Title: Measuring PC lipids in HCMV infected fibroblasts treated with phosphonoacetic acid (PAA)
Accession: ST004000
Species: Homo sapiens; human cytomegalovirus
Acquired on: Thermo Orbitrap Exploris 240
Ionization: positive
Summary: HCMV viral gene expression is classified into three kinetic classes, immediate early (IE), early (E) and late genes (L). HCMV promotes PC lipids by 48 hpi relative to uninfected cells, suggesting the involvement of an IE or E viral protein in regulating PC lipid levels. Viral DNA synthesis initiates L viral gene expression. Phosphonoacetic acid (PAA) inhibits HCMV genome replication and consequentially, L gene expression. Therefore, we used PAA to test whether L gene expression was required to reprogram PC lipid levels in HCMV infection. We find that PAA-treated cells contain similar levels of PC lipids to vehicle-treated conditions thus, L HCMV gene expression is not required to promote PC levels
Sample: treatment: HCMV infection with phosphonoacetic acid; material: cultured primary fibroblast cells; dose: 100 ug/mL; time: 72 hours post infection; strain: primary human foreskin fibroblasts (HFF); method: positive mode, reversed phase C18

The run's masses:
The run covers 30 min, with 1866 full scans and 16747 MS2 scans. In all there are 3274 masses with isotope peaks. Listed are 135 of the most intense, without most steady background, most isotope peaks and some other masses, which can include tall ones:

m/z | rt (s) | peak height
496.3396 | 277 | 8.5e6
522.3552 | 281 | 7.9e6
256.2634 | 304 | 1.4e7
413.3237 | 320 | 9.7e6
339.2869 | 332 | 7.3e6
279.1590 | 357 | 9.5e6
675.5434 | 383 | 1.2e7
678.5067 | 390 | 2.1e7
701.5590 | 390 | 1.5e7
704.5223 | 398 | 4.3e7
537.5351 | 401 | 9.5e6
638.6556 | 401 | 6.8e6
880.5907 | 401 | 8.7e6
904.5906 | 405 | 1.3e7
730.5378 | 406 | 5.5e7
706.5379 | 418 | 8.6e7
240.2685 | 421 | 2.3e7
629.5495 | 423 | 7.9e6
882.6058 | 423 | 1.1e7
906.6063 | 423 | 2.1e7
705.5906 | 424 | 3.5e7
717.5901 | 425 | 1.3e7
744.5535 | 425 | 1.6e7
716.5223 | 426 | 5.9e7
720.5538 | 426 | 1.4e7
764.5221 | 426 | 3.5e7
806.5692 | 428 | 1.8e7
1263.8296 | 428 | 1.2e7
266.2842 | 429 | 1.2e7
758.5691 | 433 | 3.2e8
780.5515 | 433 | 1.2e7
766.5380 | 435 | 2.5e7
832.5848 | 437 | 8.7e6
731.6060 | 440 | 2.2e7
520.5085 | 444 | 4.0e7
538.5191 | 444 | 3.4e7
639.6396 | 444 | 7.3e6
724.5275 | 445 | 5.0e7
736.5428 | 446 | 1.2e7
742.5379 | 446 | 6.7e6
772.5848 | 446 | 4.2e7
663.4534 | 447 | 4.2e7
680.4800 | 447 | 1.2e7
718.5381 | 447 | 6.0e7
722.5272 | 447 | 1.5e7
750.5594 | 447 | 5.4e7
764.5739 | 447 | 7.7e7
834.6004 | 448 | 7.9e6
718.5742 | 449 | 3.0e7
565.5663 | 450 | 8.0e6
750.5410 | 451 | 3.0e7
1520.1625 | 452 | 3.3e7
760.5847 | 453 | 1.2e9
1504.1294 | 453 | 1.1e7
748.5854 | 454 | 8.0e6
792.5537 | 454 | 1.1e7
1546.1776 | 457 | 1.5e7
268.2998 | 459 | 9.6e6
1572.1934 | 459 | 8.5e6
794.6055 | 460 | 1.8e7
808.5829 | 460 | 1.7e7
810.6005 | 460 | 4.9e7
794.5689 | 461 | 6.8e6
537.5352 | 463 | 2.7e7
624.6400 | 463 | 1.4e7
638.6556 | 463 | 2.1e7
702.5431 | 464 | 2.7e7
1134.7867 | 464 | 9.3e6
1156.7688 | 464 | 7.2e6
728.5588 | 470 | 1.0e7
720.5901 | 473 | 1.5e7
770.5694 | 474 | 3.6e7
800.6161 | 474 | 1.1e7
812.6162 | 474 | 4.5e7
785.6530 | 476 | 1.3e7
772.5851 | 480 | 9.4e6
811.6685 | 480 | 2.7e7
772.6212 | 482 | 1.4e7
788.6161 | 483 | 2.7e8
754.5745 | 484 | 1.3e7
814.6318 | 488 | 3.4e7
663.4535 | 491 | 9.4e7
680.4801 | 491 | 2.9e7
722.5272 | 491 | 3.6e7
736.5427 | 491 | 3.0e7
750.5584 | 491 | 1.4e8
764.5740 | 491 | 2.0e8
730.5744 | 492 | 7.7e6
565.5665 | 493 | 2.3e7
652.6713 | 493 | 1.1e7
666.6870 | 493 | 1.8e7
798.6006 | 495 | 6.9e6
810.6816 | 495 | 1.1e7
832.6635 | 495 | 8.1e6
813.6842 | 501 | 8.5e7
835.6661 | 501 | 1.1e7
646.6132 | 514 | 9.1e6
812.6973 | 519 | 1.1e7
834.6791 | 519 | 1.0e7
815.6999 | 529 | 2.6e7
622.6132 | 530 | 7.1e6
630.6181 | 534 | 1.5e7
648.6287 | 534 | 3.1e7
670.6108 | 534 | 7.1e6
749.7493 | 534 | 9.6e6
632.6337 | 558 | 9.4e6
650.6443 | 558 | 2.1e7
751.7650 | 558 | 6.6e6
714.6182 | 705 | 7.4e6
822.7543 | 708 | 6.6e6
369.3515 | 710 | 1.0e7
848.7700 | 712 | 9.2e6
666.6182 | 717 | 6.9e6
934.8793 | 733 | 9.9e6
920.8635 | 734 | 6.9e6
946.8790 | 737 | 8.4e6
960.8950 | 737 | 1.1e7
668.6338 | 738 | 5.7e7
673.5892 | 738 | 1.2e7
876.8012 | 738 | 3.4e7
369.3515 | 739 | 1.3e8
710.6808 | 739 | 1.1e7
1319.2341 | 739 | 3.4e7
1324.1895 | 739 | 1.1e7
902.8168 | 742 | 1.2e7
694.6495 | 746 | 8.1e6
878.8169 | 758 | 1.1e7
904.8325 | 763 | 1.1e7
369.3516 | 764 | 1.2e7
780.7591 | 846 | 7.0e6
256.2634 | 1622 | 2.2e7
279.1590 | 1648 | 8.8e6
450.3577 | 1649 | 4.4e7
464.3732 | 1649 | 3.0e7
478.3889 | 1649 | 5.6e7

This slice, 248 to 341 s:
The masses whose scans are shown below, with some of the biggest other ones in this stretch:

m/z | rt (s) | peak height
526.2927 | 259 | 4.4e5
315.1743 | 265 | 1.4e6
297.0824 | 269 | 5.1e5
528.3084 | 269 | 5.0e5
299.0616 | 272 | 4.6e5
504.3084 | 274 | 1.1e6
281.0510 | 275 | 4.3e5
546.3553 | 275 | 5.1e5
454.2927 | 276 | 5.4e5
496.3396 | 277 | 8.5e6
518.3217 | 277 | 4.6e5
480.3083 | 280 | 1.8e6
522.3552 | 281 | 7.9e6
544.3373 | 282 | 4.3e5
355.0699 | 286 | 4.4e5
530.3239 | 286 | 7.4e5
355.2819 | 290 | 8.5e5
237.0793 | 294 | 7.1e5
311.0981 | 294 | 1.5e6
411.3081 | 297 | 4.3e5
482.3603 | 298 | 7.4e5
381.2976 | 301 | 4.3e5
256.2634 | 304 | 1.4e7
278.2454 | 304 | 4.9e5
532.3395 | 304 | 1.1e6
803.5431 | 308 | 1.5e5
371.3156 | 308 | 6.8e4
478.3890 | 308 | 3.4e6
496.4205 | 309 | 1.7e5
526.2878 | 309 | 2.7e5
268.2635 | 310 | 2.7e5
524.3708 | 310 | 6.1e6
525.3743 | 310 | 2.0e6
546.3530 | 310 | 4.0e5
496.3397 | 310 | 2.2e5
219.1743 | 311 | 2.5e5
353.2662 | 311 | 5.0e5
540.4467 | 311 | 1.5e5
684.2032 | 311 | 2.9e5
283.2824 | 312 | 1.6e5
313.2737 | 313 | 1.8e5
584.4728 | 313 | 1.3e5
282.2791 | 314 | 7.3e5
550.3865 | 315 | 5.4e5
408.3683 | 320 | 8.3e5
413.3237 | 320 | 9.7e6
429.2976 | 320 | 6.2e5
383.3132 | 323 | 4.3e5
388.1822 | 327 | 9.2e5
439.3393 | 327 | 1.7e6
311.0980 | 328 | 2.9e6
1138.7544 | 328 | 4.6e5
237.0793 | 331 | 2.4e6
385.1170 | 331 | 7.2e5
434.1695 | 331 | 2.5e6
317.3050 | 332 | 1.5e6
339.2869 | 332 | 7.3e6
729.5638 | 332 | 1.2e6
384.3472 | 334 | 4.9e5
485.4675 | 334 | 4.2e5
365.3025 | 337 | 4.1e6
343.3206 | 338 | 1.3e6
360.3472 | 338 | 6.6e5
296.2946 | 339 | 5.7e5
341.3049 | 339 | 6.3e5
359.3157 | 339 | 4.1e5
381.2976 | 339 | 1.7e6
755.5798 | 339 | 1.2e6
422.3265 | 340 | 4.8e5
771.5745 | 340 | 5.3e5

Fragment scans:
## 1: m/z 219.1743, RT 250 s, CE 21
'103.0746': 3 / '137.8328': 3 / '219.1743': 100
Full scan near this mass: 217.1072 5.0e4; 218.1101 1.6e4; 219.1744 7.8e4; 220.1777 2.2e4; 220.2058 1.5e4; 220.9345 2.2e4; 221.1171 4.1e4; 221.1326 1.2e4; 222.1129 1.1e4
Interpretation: Tentative composition C15H23O+. A better scan would help confirm this.

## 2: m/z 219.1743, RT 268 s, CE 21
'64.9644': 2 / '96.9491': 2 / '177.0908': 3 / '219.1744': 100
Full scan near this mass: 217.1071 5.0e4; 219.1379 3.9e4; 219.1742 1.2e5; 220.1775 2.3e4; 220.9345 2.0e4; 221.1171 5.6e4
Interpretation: Tentative composition C15H23O+. A better scan would help confirm this.

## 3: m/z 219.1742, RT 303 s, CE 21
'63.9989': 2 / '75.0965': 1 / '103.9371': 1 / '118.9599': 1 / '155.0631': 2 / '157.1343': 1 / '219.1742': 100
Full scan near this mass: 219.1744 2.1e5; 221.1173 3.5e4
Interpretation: Tentative composition C15H23O+. A better scan would help confirm this.

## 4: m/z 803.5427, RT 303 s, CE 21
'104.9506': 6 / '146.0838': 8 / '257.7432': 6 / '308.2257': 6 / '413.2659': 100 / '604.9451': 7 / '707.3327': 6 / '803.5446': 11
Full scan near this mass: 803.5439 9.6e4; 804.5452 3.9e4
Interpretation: Tentative composition C48H76NaO8+. (p = 0.51).
Assigned peaks: 413.2659 C24H38NaO4+ | 803.5446 precursor

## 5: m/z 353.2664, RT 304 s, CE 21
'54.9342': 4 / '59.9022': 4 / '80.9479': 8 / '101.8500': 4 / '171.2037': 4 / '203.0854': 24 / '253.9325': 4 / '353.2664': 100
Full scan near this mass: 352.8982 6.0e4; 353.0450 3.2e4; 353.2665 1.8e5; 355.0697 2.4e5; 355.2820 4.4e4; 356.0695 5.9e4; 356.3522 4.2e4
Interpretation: The ion is C19H38NaO4+. This ion alone may not settle the call.

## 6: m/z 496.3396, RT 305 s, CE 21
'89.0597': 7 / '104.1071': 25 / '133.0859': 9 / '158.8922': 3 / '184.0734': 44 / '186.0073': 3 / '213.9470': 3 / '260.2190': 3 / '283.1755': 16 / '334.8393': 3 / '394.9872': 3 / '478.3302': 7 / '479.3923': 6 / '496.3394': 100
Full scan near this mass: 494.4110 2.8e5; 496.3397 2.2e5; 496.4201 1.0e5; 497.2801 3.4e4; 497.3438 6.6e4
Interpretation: lysophosphatidylcholine; LPC 16:0; C24H50NO7P; [M+H]+. Branching and the place of the chain on the backbone are not determined.
Assigned peaks: 104.1071 C5H14NO+ | 184.0734 C5H15NO4P+ | 478.3302 C24H49NO6P+ | 496.3394 precursor

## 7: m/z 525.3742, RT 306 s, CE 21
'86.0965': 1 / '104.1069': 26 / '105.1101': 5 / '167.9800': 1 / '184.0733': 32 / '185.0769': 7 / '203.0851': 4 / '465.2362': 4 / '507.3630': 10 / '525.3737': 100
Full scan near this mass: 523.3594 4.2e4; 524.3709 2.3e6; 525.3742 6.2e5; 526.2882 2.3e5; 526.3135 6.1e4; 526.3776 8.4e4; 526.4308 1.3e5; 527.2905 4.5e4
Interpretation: The ion is C26H55NO7P+. (p = 0.98) Class: Glycerophospholipids. What was isolated is the M+1 isotope of that ion.

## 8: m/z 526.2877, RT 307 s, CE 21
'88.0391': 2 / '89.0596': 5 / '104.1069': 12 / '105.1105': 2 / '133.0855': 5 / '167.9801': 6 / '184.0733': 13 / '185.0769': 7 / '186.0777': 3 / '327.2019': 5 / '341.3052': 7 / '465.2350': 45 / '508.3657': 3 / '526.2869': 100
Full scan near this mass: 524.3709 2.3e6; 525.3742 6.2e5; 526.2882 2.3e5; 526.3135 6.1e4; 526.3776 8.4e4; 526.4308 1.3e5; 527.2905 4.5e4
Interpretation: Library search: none. No confident formula. The spectrum may be mixed.

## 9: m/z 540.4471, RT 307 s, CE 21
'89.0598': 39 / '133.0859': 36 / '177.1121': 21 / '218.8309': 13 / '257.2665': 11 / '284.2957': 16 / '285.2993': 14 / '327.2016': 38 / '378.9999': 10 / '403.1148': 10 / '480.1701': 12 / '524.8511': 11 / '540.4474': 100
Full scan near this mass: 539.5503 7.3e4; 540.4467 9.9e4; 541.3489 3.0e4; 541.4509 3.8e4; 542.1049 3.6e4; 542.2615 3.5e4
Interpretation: Tentative composition C28H62NO8+. (p = 0.69).
Assigned peaks: 284.2957 C18H38NO+ | 327.2016 C14H31O8+ | 540.4474 precursor

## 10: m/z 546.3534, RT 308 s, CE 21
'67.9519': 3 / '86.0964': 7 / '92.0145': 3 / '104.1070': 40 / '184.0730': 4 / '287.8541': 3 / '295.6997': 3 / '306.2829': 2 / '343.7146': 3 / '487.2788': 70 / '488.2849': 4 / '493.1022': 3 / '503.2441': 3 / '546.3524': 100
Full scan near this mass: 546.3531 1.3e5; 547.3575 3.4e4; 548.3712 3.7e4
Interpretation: Tentatively the lipid LPC 18:0 (C26H54NO7P, [M+Na]+). (p = 0.60).
Assigned peaks: 86.0964 C5H12N+ | 104.1070 C5H14NO+ | 487.2788 C23H45NaO7P+ | 546.3524 precursor

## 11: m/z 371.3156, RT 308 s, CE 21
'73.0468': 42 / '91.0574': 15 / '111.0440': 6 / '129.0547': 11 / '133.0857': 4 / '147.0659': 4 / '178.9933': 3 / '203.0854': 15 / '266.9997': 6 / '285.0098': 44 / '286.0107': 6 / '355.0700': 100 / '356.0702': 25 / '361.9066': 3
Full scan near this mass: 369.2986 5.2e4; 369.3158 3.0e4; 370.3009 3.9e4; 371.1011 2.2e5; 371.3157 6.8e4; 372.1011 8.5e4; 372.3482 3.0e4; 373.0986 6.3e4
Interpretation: Reads as siloxane background ion. (p = 0.95) The spectrum may be mixed.

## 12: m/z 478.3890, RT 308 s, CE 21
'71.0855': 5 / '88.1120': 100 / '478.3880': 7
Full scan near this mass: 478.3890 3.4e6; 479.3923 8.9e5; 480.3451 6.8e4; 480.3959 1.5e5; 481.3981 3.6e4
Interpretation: Tentative composition C29H52NO4+. (p = 0.74). Class: Steroids and steroid derivatives.
Assigned peaks: 71.0855 C5H11+ | 88.1120 C5H14N+ | 478.3880 precursor

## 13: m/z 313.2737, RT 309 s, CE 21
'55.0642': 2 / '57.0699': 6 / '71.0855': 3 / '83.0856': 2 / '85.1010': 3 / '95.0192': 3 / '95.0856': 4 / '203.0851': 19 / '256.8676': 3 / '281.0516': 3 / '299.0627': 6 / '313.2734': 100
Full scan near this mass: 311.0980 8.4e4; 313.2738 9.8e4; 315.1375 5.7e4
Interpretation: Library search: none. No confident formula.

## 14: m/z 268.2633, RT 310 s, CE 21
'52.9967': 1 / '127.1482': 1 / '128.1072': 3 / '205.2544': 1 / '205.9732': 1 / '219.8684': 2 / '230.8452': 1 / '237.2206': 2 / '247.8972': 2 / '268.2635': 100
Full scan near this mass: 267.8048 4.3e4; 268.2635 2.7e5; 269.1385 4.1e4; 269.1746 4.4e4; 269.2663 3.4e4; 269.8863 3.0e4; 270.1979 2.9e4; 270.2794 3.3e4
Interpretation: Tentative composition C17H34NO+. A better scan would help confirm this.

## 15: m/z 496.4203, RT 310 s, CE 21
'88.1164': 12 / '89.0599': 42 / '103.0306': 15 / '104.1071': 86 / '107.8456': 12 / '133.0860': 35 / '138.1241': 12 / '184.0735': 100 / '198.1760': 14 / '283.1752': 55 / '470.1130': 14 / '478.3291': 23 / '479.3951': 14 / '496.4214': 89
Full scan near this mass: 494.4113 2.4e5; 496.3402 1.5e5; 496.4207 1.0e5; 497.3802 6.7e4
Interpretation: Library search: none. No confident formula. The spectrum may be mixed.

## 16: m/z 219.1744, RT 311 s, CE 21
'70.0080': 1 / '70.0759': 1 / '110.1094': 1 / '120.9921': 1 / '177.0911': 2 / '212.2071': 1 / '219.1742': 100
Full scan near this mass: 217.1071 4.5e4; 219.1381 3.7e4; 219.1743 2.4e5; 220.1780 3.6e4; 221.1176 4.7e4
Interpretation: Tentative composition C15H23O+. A better scan would help confirm this.

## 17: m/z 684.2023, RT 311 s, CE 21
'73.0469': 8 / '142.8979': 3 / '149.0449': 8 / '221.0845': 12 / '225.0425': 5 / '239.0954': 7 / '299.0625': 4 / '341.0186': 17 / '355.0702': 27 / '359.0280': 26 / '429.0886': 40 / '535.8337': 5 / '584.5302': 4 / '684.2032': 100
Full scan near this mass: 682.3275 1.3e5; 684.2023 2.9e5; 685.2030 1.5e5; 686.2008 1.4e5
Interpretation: Reads as siloxane background ion. (p = 0.95)

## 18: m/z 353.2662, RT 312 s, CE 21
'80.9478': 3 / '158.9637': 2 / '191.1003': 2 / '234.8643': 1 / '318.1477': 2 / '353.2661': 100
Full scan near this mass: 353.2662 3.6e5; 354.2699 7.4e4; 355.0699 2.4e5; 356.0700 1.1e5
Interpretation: The ion is C19H38NaO4+. This ion alone may not settle the call.

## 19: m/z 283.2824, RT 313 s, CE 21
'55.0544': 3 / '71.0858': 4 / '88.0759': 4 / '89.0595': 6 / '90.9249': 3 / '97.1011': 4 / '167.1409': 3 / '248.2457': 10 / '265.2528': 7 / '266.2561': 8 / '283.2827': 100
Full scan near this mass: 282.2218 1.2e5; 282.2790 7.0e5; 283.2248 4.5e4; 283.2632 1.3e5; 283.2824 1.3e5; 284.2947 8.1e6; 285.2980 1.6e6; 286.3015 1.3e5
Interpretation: The ion is C18H36NO+. What was isolated is the M+1 isotope of that ion. The spectrum may be mixed.

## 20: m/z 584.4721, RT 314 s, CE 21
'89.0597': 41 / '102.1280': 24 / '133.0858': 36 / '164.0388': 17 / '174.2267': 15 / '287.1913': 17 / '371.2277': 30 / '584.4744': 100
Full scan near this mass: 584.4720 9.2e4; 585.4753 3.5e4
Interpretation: The ion is C30H66NO9+. (p = 0.95). Class: Organooxygen compounds. A better scan would help confirm this.
Assigned peaks: 89.0597 C4H9O2+ | 133.0858 C6H13O3+ | 371.2277 C16H35O9+ | 584.4744 precursor

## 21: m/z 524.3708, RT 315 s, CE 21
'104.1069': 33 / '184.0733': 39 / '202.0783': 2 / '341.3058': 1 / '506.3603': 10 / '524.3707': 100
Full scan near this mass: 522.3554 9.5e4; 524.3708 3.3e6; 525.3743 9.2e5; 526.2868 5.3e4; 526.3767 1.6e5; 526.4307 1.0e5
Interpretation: Appears at about the same time as scan 10, and together they fit one molecule, C26H54NO7P, as [M+Na]+ there and [M+H]+ here. LPC 18:0, C26H54NO7P, [M+H]+; lysophosphatidylcholine by its class-specific fragments.
Assigned peaks: 104.1069 C5H14NO+ | 184.0733 C5H15NO4P+ | 506.3603 C26H53NO6P+ | 524.3707 precursor

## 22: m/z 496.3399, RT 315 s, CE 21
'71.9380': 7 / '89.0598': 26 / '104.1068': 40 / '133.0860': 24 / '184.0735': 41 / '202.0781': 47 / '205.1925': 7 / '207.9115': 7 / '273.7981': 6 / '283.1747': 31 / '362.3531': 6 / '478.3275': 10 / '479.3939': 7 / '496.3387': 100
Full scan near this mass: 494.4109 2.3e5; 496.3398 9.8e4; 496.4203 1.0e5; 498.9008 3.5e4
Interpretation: The ion is C24H51NO7P+. (p = 1.00). Class: Glycerophospholipids.
Assigned peaks: 104.1068 C5H14NO+ | 184.0735 C5H15NO4P+ | 496.3387 precursor

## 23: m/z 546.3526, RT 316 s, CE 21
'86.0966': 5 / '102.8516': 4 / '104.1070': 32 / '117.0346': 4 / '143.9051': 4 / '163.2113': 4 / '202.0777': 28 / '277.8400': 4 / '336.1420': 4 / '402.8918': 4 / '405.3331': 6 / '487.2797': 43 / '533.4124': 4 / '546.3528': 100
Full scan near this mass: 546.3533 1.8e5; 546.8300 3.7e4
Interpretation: Elutes with scan 21, and together they fit one molecule, C26H54NO7P, as [M+H]+ there and [M+Na]+ here. Tentatively the lipid LPC 18:0 (C26H54NO7P, [M+Na]+). (p = 0.60).
Assigned peaks: 86.0966 C5H12N+ | 104.1070 C5H14NO+ | 405.3331 C24H46NaO3+ | 487.2797 C23H45NaO7P+ | 546.3528 precursor

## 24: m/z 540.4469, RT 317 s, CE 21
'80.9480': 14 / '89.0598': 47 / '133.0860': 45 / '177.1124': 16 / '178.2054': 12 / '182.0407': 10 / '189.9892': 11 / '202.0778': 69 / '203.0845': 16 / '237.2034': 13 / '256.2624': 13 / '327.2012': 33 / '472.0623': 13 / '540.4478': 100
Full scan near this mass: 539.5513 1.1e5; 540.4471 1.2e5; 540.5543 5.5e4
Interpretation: C28H62NO8+; most likely C28H58O8 as [M+NH4]+. No structure assigned.

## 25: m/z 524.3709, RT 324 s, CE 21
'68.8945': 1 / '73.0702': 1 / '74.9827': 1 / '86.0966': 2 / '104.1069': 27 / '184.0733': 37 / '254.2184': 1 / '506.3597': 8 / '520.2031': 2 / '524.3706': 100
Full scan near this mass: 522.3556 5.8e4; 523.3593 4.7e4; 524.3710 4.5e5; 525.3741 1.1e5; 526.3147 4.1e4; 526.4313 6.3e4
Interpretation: This mass peaks at the same time as that of scan 10, and together they fit one molecule, C26H54NO7P, as [M+Na]+ there and [M+H]+ here. Level 3: LPC 18:0 | C26H54NO7P | [M+H]+. The spectrum gives chain length, not branching or attachment site.
Assigned peaks: 86.0966 C5H12N+ | 104.1069 C5H14NO+ | 184.0733 C5H15NO4P+ | 506.3597 C26H53NO6P+ | 524.3706 precursor

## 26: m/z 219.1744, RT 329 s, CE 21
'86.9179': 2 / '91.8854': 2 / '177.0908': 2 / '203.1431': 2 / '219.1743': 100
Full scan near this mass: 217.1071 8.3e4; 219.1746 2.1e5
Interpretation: C15H23O+; most likely C15H22O as [M+H]+. No structure assigned.

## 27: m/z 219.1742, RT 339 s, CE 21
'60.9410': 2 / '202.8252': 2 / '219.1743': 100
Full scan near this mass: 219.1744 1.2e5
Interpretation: The ion is C15H23O+. A better scan would help confirm this.

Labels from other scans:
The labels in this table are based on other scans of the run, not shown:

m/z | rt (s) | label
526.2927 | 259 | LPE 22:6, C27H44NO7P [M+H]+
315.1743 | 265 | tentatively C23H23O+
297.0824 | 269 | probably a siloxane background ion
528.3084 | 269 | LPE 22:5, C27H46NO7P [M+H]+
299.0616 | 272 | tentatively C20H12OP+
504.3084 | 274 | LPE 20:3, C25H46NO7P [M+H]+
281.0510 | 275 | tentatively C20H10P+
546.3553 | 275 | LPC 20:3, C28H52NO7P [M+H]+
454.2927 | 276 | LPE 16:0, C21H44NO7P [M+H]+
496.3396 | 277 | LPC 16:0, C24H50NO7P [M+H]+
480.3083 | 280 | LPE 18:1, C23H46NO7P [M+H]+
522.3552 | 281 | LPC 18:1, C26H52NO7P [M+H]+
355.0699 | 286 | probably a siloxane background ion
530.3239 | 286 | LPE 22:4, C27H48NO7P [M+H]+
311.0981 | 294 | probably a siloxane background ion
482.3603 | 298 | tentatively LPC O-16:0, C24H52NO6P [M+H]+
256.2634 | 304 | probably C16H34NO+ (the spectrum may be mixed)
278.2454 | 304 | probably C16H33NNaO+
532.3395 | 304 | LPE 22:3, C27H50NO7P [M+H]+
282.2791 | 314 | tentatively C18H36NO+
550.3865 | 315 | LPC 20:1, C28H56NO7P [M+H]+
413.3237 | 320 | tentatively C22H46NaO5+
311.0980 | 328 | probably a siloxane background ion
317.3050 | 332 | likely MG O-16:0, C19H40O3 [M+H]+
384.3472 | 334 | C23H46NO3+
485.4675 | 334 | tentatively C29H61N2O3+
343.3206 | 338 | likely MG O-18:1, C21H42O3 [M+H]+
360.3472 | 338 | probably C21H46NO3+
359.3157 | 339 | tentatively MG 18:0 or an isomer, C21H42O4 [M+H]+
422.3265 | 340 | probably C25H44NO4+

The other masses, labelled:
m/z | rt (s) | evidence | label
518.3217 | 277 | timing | probably [M+Na]+ of the molecule that gives 496.3396 (LPC 16:0)
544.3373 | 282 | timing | probably [M+Na]+ of the molecule that gives 522.3552 (LPC 18:1)
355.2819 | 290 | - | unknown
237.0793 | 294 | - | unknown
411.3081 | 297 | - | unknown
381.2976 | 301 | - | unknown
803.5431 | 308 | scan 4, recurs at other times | tentatively C48H76NaO8+ (perhaps background, or a peak's tail)
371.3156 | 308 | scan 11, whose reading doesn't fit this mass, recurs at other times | unknown (perhaps background, or a peak's tail)
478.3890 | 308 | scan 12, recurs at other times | tentatively C29H52NO4+ (perhaps background, or a peak's tail)
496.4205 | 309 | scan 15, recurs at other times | unknown (perhaps background, or a peak's tail)
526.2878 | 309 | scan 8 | unknown
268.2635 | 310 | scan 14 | tentatively C17H34NO+
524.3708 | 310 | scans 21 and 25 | LPC 18:0, C26H54NO7P [M+H]+
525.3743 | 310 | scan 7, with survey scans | probably an isotope peak of 524.3708
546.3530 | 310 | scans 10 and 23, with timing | probably [M+Na]+ of the molecule that gives 524.3708 (LPC 18:0)
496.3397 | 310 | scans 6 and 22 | LPC 16:0, C24H50NO7P [M+H]+
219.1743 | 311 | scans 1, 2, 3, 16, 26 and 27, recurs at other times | probably C15H22O [M+H]+ (perhaps background, or a peak's tail)
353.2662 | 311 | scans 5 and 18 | probably C19H38NaO4+
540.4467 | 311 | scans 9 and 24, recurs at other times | probably C28H58O8 [M+NH4]+ (perhaps background, or a peak's tail)
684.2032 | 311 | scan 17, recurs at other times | probably a siloxane background ion (perhaps background, or a peak's tail)
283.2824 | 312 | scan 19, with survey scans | probably an isotope peak of 282.2791
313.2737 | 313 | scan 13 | unknown
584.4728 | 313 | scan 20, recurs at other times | probably C30H66NO9+ (perhaps background, or a peak's tail)
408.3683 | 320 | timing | probably [M+NH4]+ of the molecule that gives 413.3237 (tentatively C22H46O5)
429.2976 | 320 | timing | probably [M+K]+ of the molecule that gives 413.3237 (tentatively C22H46O5)
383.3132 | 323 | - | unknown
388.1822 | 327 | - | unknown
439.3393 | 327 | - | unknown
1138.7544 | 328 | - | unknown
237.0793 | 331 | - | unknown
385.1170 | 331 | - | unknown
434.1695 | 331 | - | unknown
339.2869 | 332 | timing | probably [M+Na]+ of the molecule that gives 317.3050 (likely MG O-16:0)
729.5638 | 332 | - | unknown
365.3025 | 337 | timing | probably [M+Na]+ of the molecule that gives 343.3206 (likely MG O-18:1)
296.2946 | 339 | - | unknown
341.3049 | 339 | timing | probably [M+H-H2O]+ of the molecule that gives 359.3157 (tentatively MG 18:0 or an isomer)
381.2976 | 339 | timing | probably [M+Na]+ of the molecule that gives 359.3157 (tentatively MG 18:0 or an isomer)
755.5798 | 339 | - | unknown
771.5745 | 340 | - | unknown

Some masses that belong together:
- At 277 s, 2 masses probably come from one molecule, LPC 16:0 (C24H50NO7P): 496.3396 [M+H]+ and 518.3217 [M+Na]+.
- At 281 s, 2 masses probably come from one molecule, LPC 18:1 (C26H52NO7P): 522.3552 [M+H]+ and 544.3373 [M+Na]+.
- At 310 s, 2 masses probably come from one molecule, LPC 18:0 (C26H54NO7P): 524.3708 [M+H]+ and 546.3530 [M+Na]+.
- At 320 s, 3 masses probably come from one molecule, C22H46O5: 413.3237 [M+Na]+, 408.3683 [M+NH4]+ and 429.2976 [M+K]+.
- At 332 s, 2 masses probably come from one molecule, likely MG O-16:0 (C19H40O3): 317.3050 [M+H]+ and 339.2869 [M+Na]+.
- At 338 s, 2 masses probably come from one molecule, likely MG O-18:1 (C21H42O3): 343.3206 [M+H]+ and 365.3025 [M+Na]+.
- At 339 s, 3 masses probably come from one molecule, tentatively MG 18:0 or an isomer (C21H42O4): 359.3157 [M+H]+, 381.2976 [M+Na]+ and 341.3049 [M+H-H2O]+.